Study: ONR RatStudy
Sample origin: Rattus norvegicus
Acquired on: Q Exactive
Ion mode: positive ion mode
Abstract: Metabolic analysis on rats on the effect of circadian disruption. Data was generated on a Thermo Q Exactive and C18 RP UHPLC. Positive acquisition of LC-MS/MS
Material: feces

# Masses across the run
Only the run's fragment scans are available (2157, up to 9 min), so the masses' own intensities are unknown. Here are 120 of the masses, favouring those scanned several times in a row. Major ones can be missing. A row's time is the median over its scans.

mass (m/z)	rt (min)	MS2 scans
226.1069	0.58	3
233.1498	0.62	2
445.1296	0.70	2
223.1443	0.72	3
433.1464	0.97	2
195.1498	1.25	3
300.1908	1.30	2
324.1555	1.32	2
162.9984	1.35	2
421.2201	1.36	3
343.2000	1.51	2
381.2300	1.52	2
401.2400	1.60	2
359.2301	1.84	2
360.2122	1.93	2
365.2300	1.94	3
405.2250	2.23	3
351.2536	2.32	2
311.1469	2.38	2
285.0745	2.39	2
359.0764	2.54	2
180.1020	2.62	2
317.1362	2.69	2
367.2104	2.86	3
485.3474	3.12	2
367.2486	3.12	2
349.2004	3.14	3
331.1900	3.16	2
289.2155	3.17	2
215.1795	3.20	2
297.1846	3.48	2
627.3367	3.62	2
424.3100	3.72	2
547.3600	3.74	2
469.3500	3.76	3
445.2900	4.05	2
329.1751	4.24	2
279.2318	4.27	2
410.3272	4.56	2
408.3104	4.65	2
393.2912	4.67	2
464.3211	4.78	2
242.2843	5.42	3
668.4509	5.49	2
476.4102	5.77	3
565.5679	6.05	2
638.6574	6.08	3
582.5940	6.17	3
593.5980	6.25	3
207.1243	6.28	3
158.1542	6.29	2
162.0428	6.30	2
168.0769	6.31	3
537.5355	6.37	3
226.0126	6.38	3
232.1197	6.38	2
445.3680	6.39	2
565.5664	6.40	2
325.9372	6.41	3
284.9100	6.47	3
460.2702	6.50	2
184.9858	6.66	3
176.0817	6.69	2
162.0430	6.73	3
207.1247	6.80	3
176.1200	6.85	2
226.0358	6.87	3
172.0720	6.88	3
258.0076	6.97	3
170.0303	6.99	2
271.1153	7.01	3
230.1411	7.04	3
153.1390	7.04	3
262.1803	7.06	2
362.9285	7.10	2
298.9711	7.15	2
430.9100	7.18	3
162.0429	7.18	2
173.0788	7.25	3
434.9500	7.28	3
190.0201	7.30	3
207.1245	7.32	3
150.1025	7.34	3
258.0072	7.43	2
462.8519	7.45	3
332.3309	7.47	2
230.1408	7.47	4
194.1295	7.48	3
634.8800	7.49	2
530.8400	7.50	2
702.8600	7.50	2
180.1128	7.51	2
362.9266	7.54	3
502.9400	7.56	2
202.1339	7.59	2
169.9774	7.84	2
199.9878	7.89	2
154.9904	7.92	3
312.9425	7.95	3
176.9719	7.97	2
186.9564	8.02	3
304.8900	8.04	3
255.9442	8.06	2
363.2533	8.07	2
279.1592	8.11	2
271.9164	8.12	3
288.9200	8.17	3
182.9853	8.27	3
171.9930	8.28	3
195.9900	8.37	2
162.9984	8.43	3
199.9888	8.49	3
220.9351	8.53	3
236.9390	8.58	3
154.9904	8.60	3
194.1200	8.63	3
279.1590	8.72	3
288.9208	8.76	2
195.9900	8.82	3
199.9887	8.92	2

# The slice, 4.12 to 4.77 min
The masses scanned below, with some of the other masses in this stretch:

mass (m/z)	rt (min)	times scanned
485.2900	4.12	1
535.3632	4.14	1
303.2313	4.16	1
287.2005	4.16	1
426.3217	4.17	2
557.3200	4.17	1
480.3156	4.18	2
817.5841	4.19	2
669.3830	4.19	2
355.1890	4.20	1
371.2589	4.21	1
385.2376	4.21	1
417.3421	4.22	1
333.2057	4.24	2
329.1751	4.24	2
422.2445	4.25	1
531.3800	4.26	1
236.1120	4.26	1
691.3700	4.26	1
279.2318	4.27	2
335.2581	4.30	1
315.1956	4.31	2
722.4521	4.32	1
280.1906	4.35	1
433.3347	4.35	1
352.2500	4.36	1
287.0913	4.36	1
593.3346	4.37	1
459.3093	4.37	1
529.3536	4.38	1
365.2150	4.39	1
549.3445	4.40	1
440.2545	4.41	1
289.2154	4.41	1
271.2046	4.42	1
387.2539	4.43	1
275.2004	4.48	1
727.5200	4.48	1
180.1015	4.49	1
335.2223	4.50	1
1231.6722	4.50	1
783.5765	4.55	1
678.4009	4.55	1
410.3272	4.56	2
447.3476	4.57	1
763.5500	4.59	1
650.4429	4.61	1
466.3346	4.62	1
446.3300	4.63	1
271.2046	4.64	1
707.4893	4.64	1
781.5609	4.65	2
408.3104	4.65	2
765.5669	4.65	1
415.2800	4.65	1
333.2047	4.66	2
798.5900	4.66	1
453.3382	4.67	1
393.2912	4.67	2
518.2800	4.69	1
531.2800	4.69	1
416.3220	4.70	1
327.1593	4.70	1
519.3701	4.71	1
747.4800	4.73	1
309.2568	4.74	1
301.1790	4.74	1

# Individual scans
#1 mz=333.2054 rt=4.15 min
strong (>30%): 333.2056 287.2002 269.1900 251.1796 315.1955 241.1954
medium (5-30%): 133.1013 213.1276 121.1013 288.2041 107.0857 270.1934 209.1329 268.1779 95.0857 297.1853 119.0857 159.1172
Level 3: related to the [M+H]+ ion of a known compound, C=CC1(C)CC(O)C2(CCC3C(C)(C(=O)O)CCCC3(C)C2=O)C1, with -H2 (-2.0157 Da). Likely C20H28O4, observed as [M+H]+. Treat the relationship as a lead only.
Fragment ions: 333.2056 precursor; 315.1955 C20H27O3+; 297.1853 C20H25O2+; 287.2002 C19H27O2+; 269.1900 C19H25O+; 251.1796 C19H23+; 241.1954 C18H25+; 159.1172 C12H15+; 133.1013 C10H13+; 121.1013 C9H13+; 119.0857 C9H11+; 107.0857 C8H11+

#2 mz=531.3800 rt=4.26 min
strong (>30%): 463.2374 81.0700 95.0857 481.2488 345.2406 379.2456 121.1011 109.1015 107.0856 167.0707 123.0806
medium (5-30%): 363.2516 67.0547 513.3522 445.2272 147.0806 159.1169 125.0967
Fragments with one fitting formula: 159.1169 C12H15+, 125.0967 C8H13O+, 121.1011 C9H13+, 109.1015 C8H13+, 107.0856 C8H11+, 95.0857 C7H11+, 81.0700 C6H9+, 67.0547 C5H7+. No formula scored well. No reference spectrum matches.

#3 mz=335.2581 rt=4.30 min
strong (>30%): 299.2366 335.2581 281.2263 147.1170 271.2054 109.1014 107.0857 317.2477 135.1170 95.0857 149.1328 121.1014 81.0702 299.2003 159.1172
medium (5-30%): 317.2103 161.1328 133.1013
Ion formula C21H35O3+; adduct and structure open. Likely class: Steroids and steroid derivatives.
Fragment ions: 335.2581 precursor; 317.2477 C21H33O2+; 299.2366 C21H31O+; 281.2263 C21H29+; 271.2054 C19H27O+; 161.1328 C12H17+; 159.1172 C12H15+; 149.1328 C11H17+; 147.1170 C11H15+; 135.1170 C10H15+; 133.1013 C10H13+; 121.1014 C9H13+; 109.1014 C8H13+; 107.0857 C8H11+; 95.0857 C7H11+; 81.0702 C6H9+

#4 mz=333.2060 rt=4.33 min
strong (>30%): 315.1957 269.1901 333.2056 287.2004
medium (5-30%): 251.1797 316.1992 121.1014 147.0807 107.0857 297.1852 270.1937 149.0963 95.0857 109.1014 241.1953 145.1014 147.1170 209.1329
Ion formula C20H29O4+; adduct and structure open. Likely class: Prenol lipids.
Fragment ions: 333.2056 precursor; 315.1957 C20H27O3+; 297.1852 C20H25O2+; 287.2004 C19H27O2+; 269.1901 C19H25O+; 251.1797 C19H23+; 241.1953 C18H25+; 149.0963 C10H13O+; 147.1170 C11H15+; 147.0807 C10H11O+; 145.1014 C11H13+; 121.1014 C9H13+; 109.1014 C8H13+; 107.0857 C8H11+; 95.0857 C7H11+

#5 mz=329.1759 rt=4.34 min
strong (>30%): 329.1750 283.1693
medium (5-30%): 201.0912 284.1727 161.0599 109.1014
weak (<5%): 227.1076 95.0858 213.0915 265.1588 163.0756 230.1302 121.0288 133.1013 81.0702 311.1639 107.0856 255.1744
Ion formula C20H25O4+; adduct and structure open.
Fragment ions: 329.1750 precursor; 311.1639 C20H23O3+; 283.1693 C19H23O2+; 265.1588 C19H21O+; 255.1744 C18H23O+; 227.1076 C15H15O2+; 213.0915 C14H13O2+; 201.0912 C13H13O2+; 163.0756 C10H11O2+; 161.0599 C10H9O2+; 133.1013 C10H13+; 121.0288 C7H5O2+; 109.1014 C8H13+; 107.0856 C8H11+; 95.0858 C7H11+; 81.0702 C6H9+

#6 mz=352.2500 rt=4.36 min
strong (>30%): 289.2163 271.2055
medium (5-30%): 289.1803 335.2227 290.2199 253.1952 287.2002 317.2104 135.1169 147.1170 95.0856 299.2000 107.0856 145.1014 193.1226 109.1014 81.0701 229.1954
Likely formula C20H30O4 ([M+NH4]+, ion C20H34NO4+).
Fragment ions: 335.2227 C20H31O4+; 317.2104 C20H29O3+; 299.2000 C20H27O2+; 289.2163 C19H29O2+; 289.1803 C18H25O3+; 287.2002 C19H27O2+; 271.2055 C19H27O+; 253.1952 C19H25+; 229.1954 C17H25+; 193.1226 C12H17O2+; 147.1170 C11H15+; 145.1014 C11H13+; 135.1169 C10H15+; 109.1014 C8H13+; 107.0856 C8H11+; 95.0856 C7H11+; 81.0701 C6H9+

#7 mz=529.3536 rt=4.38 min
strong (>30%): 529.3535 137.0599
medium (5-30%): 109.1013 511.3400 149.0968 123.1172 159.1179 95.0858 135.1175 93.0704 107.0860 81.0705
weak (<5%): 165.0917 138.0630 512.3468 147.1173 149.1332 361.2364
Best ion formula, uncertain: C32H49O6+.
Fragment ions: 529.3535 precursor; 511.3400 C32H47O5+; 361.2364 C22H33O4+; 165.0917 C10H13O2+; 159.1179 C12H15+; 149.1332 C11H17+; 149.0968 C10H13O+; 147.1173 C11H15+; 137.0599 C8H9O2+; 135.1175 C10H15+; 123.1172 C9H15+; 109.1013 C8H13+; 107.0860 C8H11+; 95.0858 C7H11+; 93.0704 C7H9+; 81.0705 C6H9+

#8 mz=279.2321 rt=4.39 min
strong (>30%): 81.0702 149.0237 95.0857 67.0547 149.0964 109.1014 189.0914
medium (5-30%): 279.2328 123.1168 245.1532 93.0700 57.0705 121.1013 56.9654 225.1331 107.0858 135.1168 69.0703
Ion formula C18H31O2+; adduct and structure open. Likely class: Fatty Acyls.
Fragment ions: 279.2328 precursor; 149.0964 C10H13O+; 135.1168 C10H15+; 123.1168 C9H15+; 121.1013 C9H13+; 109.1014 C8H13+; 107.0858 C8H11+; 95.0857 C7H11+; 93.0700 C7H9+; 81.0702 C6H9+; 69.0703 C5H9+; 67.0547 C5H7+; 57.0705 C4H9+

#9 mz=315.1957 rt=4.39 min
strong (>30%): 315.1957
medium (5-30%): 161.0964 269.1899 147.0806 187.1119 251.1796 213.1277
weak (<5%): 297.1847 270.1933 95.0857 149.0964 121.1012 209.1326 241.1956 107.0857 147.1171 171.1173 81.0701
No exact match. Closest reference: 7-hydroxy-1,4a-dimethyl-9-oxo-7-propan-2-yl-2,3,4,4b,5,6,10,10a-octahydrophenanthrene-1-carboxylic acid, CC(C)C1(O)C=C2C(=O)CC3C(C)(C(=O)O)CCCC3(C)C2CC1 ([M+H-H2O]+ 317.2111), shifted by -2.0157 (-H2). Ion formula C20H27O3+. The formula is firmer than the structure.
Fragment ions: 315.1957 precursor; 297.1847 C20H25O2+; 269.1899 C19H25O+; 251.1796 C19H23+; 241.1956 C18H25+; 213.1277 C15H17O+; 209.1326 C16H17+; 187.1119 C13H15O+; 171.1173 C13H15+; 161.0964 C11H13O+; 149.0964 C10H13O+; 147.1171 C11H15+; 147.0806 C10H11O+; 121.1012 C9H13+; 107.0857 C8H11+; 95.0857 C7H11+; 81.0701 C6H9+

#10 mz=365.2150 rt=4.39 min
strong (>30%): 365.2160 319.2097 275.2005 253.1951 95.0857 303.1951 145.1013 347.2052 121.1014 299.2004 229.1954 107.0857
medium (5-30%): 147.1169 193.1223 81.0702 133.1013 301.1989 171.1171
The ion is best explained as C21H33O3S+.
Fragment ions: 365.2160 precursor; 347.2052 C21H31O2S+; 319.2097 C20H31OS+; 303.1951 C19H27O3+; 301.1989 C20H29S+; 299.2004 C20H27O2+; 275.2005 C18H27O2+; 253.1951 C19H25+; 229.1954 C17H25+; 193.1223 C12H17O2+; 171.1171 C13H15+; 147.1169 C11H15+; 145.1013 C11H13+; 133.1013 C10H13+; 121.1014 C9H13+; 107.0857 C8H11+; 95.0857 C7H11+; 81.0702 C6H9+

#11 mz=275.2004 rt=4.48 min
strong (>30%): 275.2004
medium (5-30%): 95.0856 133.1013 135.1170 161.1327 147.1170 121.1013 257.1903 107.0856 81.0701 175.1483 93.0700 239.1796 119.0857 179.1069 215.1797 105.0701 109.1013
Ion formula C18H27O2+; adduct and structure open.
Fragment ions: 275.2004 precursor; 257.1903 C18H25O+; 239.1796 C18H23+; 215.1797 C16H23+; 179.1069 C11H15O2+; 175.1483 C13H19+; 161.1327 C12H17+; 147.1170 C11H15+; 135.1170 C10H15+; 133.1013 C10H13+; 121.1013 C9H13+; 119.0857 C9H11+; 109.1013 C8H13+; 107.0856 C8H11+; 105.0701 C8H9+; 95.0856 C7H11+; 93.0700 C7H9+; 81.0701 C6H9+

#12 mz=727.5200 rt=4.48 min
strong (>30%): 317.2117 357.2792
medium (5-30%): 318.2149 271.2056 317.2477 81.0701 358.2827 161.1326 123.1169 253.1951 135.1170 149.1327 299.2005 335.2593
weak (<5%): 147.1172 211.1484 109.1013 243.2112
Fragments with one fitting formula: 161.1326 C12H17+, 149.1327 C11H17+, 135.1170 C10H15+, 123.1169 C9H15+, 81.0701 C6H9+. No formula scored well. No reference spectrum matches.

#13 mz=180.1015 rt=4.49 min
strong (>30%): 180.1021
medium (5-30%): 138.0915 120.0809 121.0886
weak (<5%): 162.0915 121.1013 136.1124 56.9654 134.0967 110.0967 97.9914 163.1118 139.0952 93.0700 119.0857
Ion formula C10H14NO2+; adduct and structure open.
Fragment ions: 180.1021 precursor; 162.0915 C10H12NO+; 138.0915 C8H12NO+; 136.1124 C9H14N+; 134.0967 C9H12N+; 121.1013 C9H13+; 121.0886 C8H11N+•; 120.0809 C8H10N+; 119.0857 C9H11+; 110.0967 C7H12N+; 93.0700 C7H9+

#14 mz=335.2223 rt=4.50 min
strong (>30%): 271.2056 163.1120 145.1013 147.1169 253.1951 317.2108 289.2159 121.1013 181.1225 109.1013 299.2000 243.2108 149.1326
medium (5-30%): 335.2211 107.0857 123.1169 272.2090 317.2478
Likely formula C20H30O4 ([M+H]+, ion C20H31O4+).
Fragment ions: 335.2211 precursor; 317.2108 C20H29O3+; 299.2000 C20H27O2+; 289.2159 C19H29O2+; 271.2056 C19H27O+; 253.1951 C19H25+; 243.2108 C18H27+; 181.1225 C11H17O2+; 163.1120 C11H15O+; 149.1326 C11H17+; 147.1169 C11H15+; 145.1013 C11H13+; 123.1169 C9H15+; 121.1013 C9H13+; 109.1013 C8H13+; 107.0857 C8H11+
Structure candidates for C20H30O4 [M+H]+, most likely first: C=CC1(C)CC(O)C2(CCC3C(C)(C(=O)O)CCCC3(C)C2=O)C1, p=0.13; CC1(C(=O)O)CCCC2(C)C3CCC4CC3(CCC12)CC4C(=O)O, p=0.06; CC(C)C1=CC23CCC4C(C)(C(=O)O)CCCC4(C)C2CC1OO3, p=0.05; CC1C(=O)C23CCC4C(C)(C(=O)O)CCCC4(C)C2(O)CCC1C3, p=0.04; Agathic acid, C=C1CCC2C(C)(C(=O)O)CCCC2(C)C1CCC(C)=CC(=O)O, p=0.03; something else, p=0.69

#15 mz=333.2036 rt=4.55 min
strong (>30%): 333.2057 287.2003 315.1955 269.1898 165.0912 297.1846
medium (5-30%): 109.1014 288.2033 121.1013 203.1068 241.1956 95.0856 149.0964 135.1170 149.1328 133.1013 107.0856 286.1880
Likely formula C20H28O4 ([M+H]+, ion C20H29O4+).
Fragment ions: 333.2057 precursor; 315.1955 C20H27O3+; 297.1846 C20H25O2+; 287.2003 C19H27O2+; 269.1898 C19H25O+; 241.1956 C18H25+; 203.1068 C13H15O2+; 165.0912 C10H13O2+; 149.1328 C11H17+; 149.0964 C10H13O+; 135.1170 C10H15+; 133.1013 C10H13+; 121.1013 C9H13+; 109.1014 C8H13+; 107.0856 C8H11+; 95.0856 C7H11+
Structure candidates for C20H28O4 [M+H]+, most likely first: pinusolidic acid, C=C1CCC2C(C)(C(=O)O)CCCC2(C)C1CCC1=CCOC1=O, p=0.35; something else, p=0.65

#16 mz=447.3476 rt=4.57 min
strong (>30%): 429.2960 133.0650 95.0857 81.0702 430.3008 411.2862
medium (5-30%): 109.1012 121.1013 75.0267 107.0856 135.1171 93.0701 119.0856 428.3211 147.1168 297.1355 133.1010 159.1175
Best ion formula, uncertain: C28H47O4+.
Fragment ions: 159.1175 C12H15+; 147.1168 C11H15+; 135.1171 C10H15+; 133.1010 C10H13+; 133.0650 C9H9O+; 121.1013 C9H13+; 119.0856 C9H11+; 109.1012 C8H13+; 107.0856 C8H11+; 95.0857 C7H11+; 93.0701 C7H9+; 81.0702 C6H9+

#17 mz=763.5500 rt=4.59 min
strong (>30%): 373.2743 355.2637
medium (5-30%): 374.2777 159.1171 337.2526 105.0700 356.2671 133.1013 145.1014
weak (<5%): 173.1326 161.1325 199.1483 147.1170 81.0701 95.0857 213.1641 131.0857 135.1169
Best ion formula, uncertain: C48H75O7+. This ion alone may not settle the call.
Fragment ions: 373.2743 C24H37O3+; 355.2637 C24H35O2+; 337.2526 C24H33O+; 199.1483 C15H19+; 173.1326 C13H17+; 161.1325 C12H17+; 159.1171 C12H15+; 147.1170 C11H15+; 145.1014 C11H13+; 133.1013 C10H13+; 105.0700 C8H9+

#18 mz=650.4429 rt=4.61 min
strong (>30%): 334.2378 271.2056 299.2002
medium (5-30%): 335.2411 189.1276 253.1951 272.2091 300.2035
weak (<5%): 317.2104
Best ion formula, uncertain: C40H60NO6+. This ion alone may not settle the call.
Fragment ions: 334.2378 C20H32NO3+; 317.2104 C20H29O3+; 299.2002 C20H27O2+; 271.2056 C19H27O+; 253.1951 C19H25+; 189.1276 C13H17O+

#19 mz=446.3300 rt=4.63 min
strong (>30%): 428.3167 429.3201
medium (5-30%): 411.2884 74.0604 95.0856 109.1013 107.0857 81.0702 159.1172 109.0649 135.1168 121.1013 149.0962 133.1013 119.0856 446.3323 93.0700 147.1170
Ion formula C27H44NO4+; adduct and structure open.
Fragment ions: 446.3323 precursor; 428.3167 C27H42NO3+; 411.2884 C27H39O3+; 159.1172 C12H15+; 149.0962 C10H13O+; 147.1170 C11H15+; 135.1168 C10H15+; 133.1013 C10H13+; 121.1013 C9H13+; 119.0856 C9H11+; 109.1013 C8H13+; 109.0649 C7H9O+; 107.0857 C8H11+; 95.0856 C7H11+; 93.0700 C7H9+; 81.0702 C6H9+; 74.0604 C3H8NO+

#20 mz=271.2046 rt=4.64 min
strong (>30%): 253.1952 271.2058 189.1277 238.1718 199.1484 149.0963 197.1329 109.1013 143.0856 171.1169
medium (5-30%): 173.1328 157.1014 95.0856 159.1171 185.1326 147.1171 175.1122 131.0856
Ion formula C19H27O+; adduct and structure open.
Fragment ions: 271.2058 precursor; 253.1952 C19H25+; 238.1718 C18H22+•; 199.1484 C15H19+; 197.1329 C15H17+; 189.1277 C13H17O+; 185.1326 C14H17+; 175.1122 C12H15O+; 173.1328 C13H17+; 171.1169 C13H15+; 159.1171 C12H15+; 157.1014 C12H13+; 149.0963 C10H13O+; 147.1171 C11H15+; 143.0856 C11H11+; 131.0856 C10H11+; 109.1013 C8H13+; 95.0856 C7H11+

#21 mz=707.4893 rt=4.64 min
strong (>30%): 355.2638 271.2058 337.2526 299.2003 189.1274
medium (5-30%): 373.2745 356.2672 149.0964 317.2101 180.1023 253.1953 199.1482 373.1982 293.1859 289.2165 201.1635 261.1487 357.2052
No formula scored well. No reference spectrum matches.

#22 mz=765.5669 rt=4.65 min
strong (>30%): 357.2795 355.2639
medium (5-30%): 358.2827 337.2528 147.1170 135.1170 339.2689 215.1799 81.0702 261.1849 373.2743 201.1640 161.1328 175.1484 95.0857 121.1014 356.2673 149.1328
Best ion formula, uncertain: C48H77O7+.
Fragment ions: 373.2743 C24H37O3+; 357.2795 C24H37O2+; 355.2639 C24H35O2+; 339.2689 C24H35O+; 337.2528 C24H33O+; 261.1849 C17H25O2+; 215.1799 C16H23+; 201.1640 C15H21+; 175.1484 C13H19+; 161.1328 C12H17+; 149.1328 C11H17+; 147.1170 C11H15+; 135.1170 C10H15+; 121.1014 C9H13+; 95.0857 C7H11+; 81.0702 C6H9+

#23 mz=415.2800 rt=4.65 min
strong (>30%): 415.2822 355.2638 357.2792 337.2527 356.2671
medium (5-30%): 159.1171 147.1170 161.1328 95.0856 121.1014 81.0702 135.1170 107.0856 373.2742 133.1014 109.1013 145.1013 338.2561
[M+Na]+ of C24H40O4; probably ChenoDeoxyCholic acid, CC(CCC(=O)O)C1CCC2C3C(O)CC4CC(O)CCC4(C)C3CCC12C or a near isomer. Likely class: Steroids and steroid derivatives.
Fragment ions: 415.2822 precursor; 373.2742 C24H37O3+; 357.2792 C24H37O2+; 355.2638 C24H35O2+; 161.1328 C12H17+; 159.1171 C12H15+; 147.1170 C11H15+; 145.1013 C11H13+; 135.1170 C10H15+; 133.1014 C10H13+; 121.1014 C9H13+; 109.1013 C8H13+; 107.0856 C8H11+; 95.0856 C7H11+; 81.0702 C6H9+

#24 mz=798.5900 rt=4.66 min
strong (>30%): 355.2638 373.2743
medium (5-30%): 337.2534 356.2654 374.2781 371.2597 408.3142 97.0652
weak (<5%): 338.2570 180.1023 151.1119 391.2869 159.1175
Best ion formula, uncertain: C48H80NO8+. This ion alone may not settle the call.
Fragment ions: 373.2743 C24H37O3+; 371.2597 C24H35O3+; 355.2638 C24H35O2+; 337.2534 C24H33O+; 180.1023 C10H14NO2+; 97.0652 C6H9O+

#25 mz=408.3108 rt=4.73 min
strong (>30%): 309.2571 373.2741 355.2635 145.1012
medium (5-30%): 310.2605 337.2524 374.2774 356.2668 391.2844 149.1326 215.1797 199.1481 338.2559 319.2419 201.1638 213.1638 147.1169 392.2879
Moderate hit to 12-Ketolithocholic acid, C12CC(=O)C3(C)C(C(C)CCC(=O)O)CCC3C1CCC1CC(O)CCC12C; C24H38O4 as [M+NH4]+. The formula is firmer than the structure. Class: Lipids and lipid-like molecules / Steroids and steroid derivatives.
Fragment ions: 391.2844 C24H39O4+; 373.2741 C24H37O3+; 355.2635 C24H35O2+; 337.2524 C24H33O+; 309.2571 C23H33+; 215.1797 C16H23+; 213.1638 C16H21+; 201.1638 C15H21+; 199.1481 C15H19+; 149.1326 C11H17+; 147.1169 C11H15+; 145.1012 C11H13+

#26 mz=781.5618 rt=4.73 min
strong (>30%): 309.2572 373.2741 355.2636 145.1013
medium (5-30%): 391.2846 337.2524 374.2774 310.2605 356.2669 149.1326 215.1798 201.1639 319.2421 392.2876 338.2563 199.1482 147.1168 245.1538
Elutes with scan 25, and together they fit one molecule, C24H38O4, as [M+NH4]+ there and [2M+H]+ here. The ion is then C48H77O8+.
Fragment ions: 391.2846 C24H39O4+; 373.2741 C24H37O3+; 355.2636 C24H35O2+; 337.2524 C24H33O+; 319.2421 C24H31+; 309.2572 C23H33+; 245.1538 C16H21O2+; 215.1798 C16H23+; 201.1639 C15H21+; 199.1482 C15H19+; 149.1326 C11H17+; 147.1168 C11H15+; 145.1013 C11H13+

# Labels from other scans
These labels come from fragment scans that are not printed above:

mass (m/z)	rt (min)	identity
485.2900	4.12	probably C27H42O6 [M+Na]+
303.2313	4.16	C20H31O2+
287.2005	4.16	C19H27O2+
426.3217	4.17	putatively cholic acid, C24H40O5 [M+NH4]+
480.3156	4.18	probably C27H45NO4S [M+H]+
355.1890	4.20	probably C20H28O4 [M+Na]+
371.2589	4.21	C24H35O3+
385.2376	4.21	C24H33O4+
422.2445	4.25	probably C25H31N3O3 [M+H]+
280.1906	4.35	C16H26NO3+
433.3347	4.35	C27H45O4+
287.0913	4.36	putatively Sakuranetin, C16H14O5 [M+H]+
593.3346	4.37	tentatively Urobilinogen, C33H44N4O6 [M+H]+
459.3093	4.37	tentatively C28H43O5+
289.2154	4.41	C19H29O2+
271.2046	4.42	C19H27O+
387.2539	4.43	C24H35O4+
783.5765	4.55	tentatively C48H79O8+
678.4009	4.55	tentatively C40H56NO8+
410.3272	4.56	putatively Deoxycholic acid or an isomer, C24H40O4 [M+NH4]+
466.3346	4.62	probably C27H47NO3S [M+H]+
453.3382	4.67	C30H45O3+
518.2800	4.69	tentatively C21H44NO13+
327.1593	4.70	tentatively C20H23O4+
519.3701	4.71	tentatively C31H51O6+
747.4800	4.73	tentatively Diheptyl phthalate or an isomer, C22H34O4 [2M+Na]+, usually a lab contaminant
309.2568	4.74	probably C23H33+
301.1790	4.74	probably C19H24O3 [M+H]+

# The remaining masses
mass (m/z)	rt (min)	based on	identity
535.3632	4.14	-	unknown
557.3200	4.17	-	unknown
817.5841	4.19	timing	probably [2M+H]+ of the molecule that gives 426.3217 (putatively cholic acid)
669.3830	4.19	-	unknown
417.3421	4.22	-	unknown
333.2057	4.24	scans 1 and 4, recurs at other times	probably C20H28O4 [M+H]+ (perhaps background, or a peak's tail)
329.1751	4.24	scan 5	C20H25O4+
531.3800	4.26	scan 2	unknown
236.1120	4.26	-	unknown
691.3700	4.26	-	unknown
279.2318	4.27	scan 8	C18H31O2+
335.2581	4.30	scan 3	C21H35O3+
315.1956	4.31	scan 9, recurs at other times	C20H27O3+ (perhaps background, or a peak's tail)
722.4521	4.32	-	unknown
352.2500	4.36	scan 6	probably C20H30O4 [M+NH4]+
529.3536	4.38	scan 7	tentatively C32H49O6+
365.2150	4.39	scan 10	C21H33O3S+
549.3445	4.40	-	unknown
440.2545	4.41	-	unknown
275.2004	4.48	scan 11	C18H27O2+
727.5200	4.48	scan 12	unknown
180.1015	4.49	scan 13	C10H14NO2+
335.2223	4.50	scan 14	probably C20H30O4 [M+H]+
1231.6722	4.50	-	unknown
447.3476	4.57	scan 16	tentatively C28H47O4+
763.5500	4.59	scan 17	tentatively C48H75O7+
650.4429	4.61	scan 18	tentatively C40H60NO6+
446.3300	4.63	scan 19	C27H44NO4+
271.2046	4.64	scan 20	C19H27O+
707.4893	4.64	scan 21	unknown
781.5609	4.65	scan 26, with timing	probably [2M+H]+ of the molecule that gives 408.3104 (tentatively 12-Ketolithocholic acid or an isomer)
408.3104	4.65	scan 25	tentatively 12-Ketolithocholic acid or an isomer, C24H38O4 [M+NH4]+
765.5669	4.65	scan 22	tentatively C48H77O7+
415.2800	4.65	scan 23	likely ChenoDeoxyCholic acid or an isomer, C24H40O4 [M+Na]+
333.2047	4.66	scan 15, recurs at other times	probably C20H28O4 [M+H]+ (perhaps background, or a peak's tail)
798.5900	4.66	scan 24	tentatively C48H80NO8+
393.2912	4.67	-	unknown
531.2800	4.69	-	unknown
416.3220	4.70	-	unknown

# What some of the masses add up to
- At 4.17 min, 2 masses probably come from one molecule, putatively cholic acid (C24H40O5): 426.3217 [M+NH4]+ and 817.5841 [2M+H]+.
- At 4.65 min, 2 masses probably come from one molecule, tentatively 12-Ketolithocholic acid or an isomer (C24H38O4): 408.3104 [M+NH4]+ and 781.5609 [2M+H]+.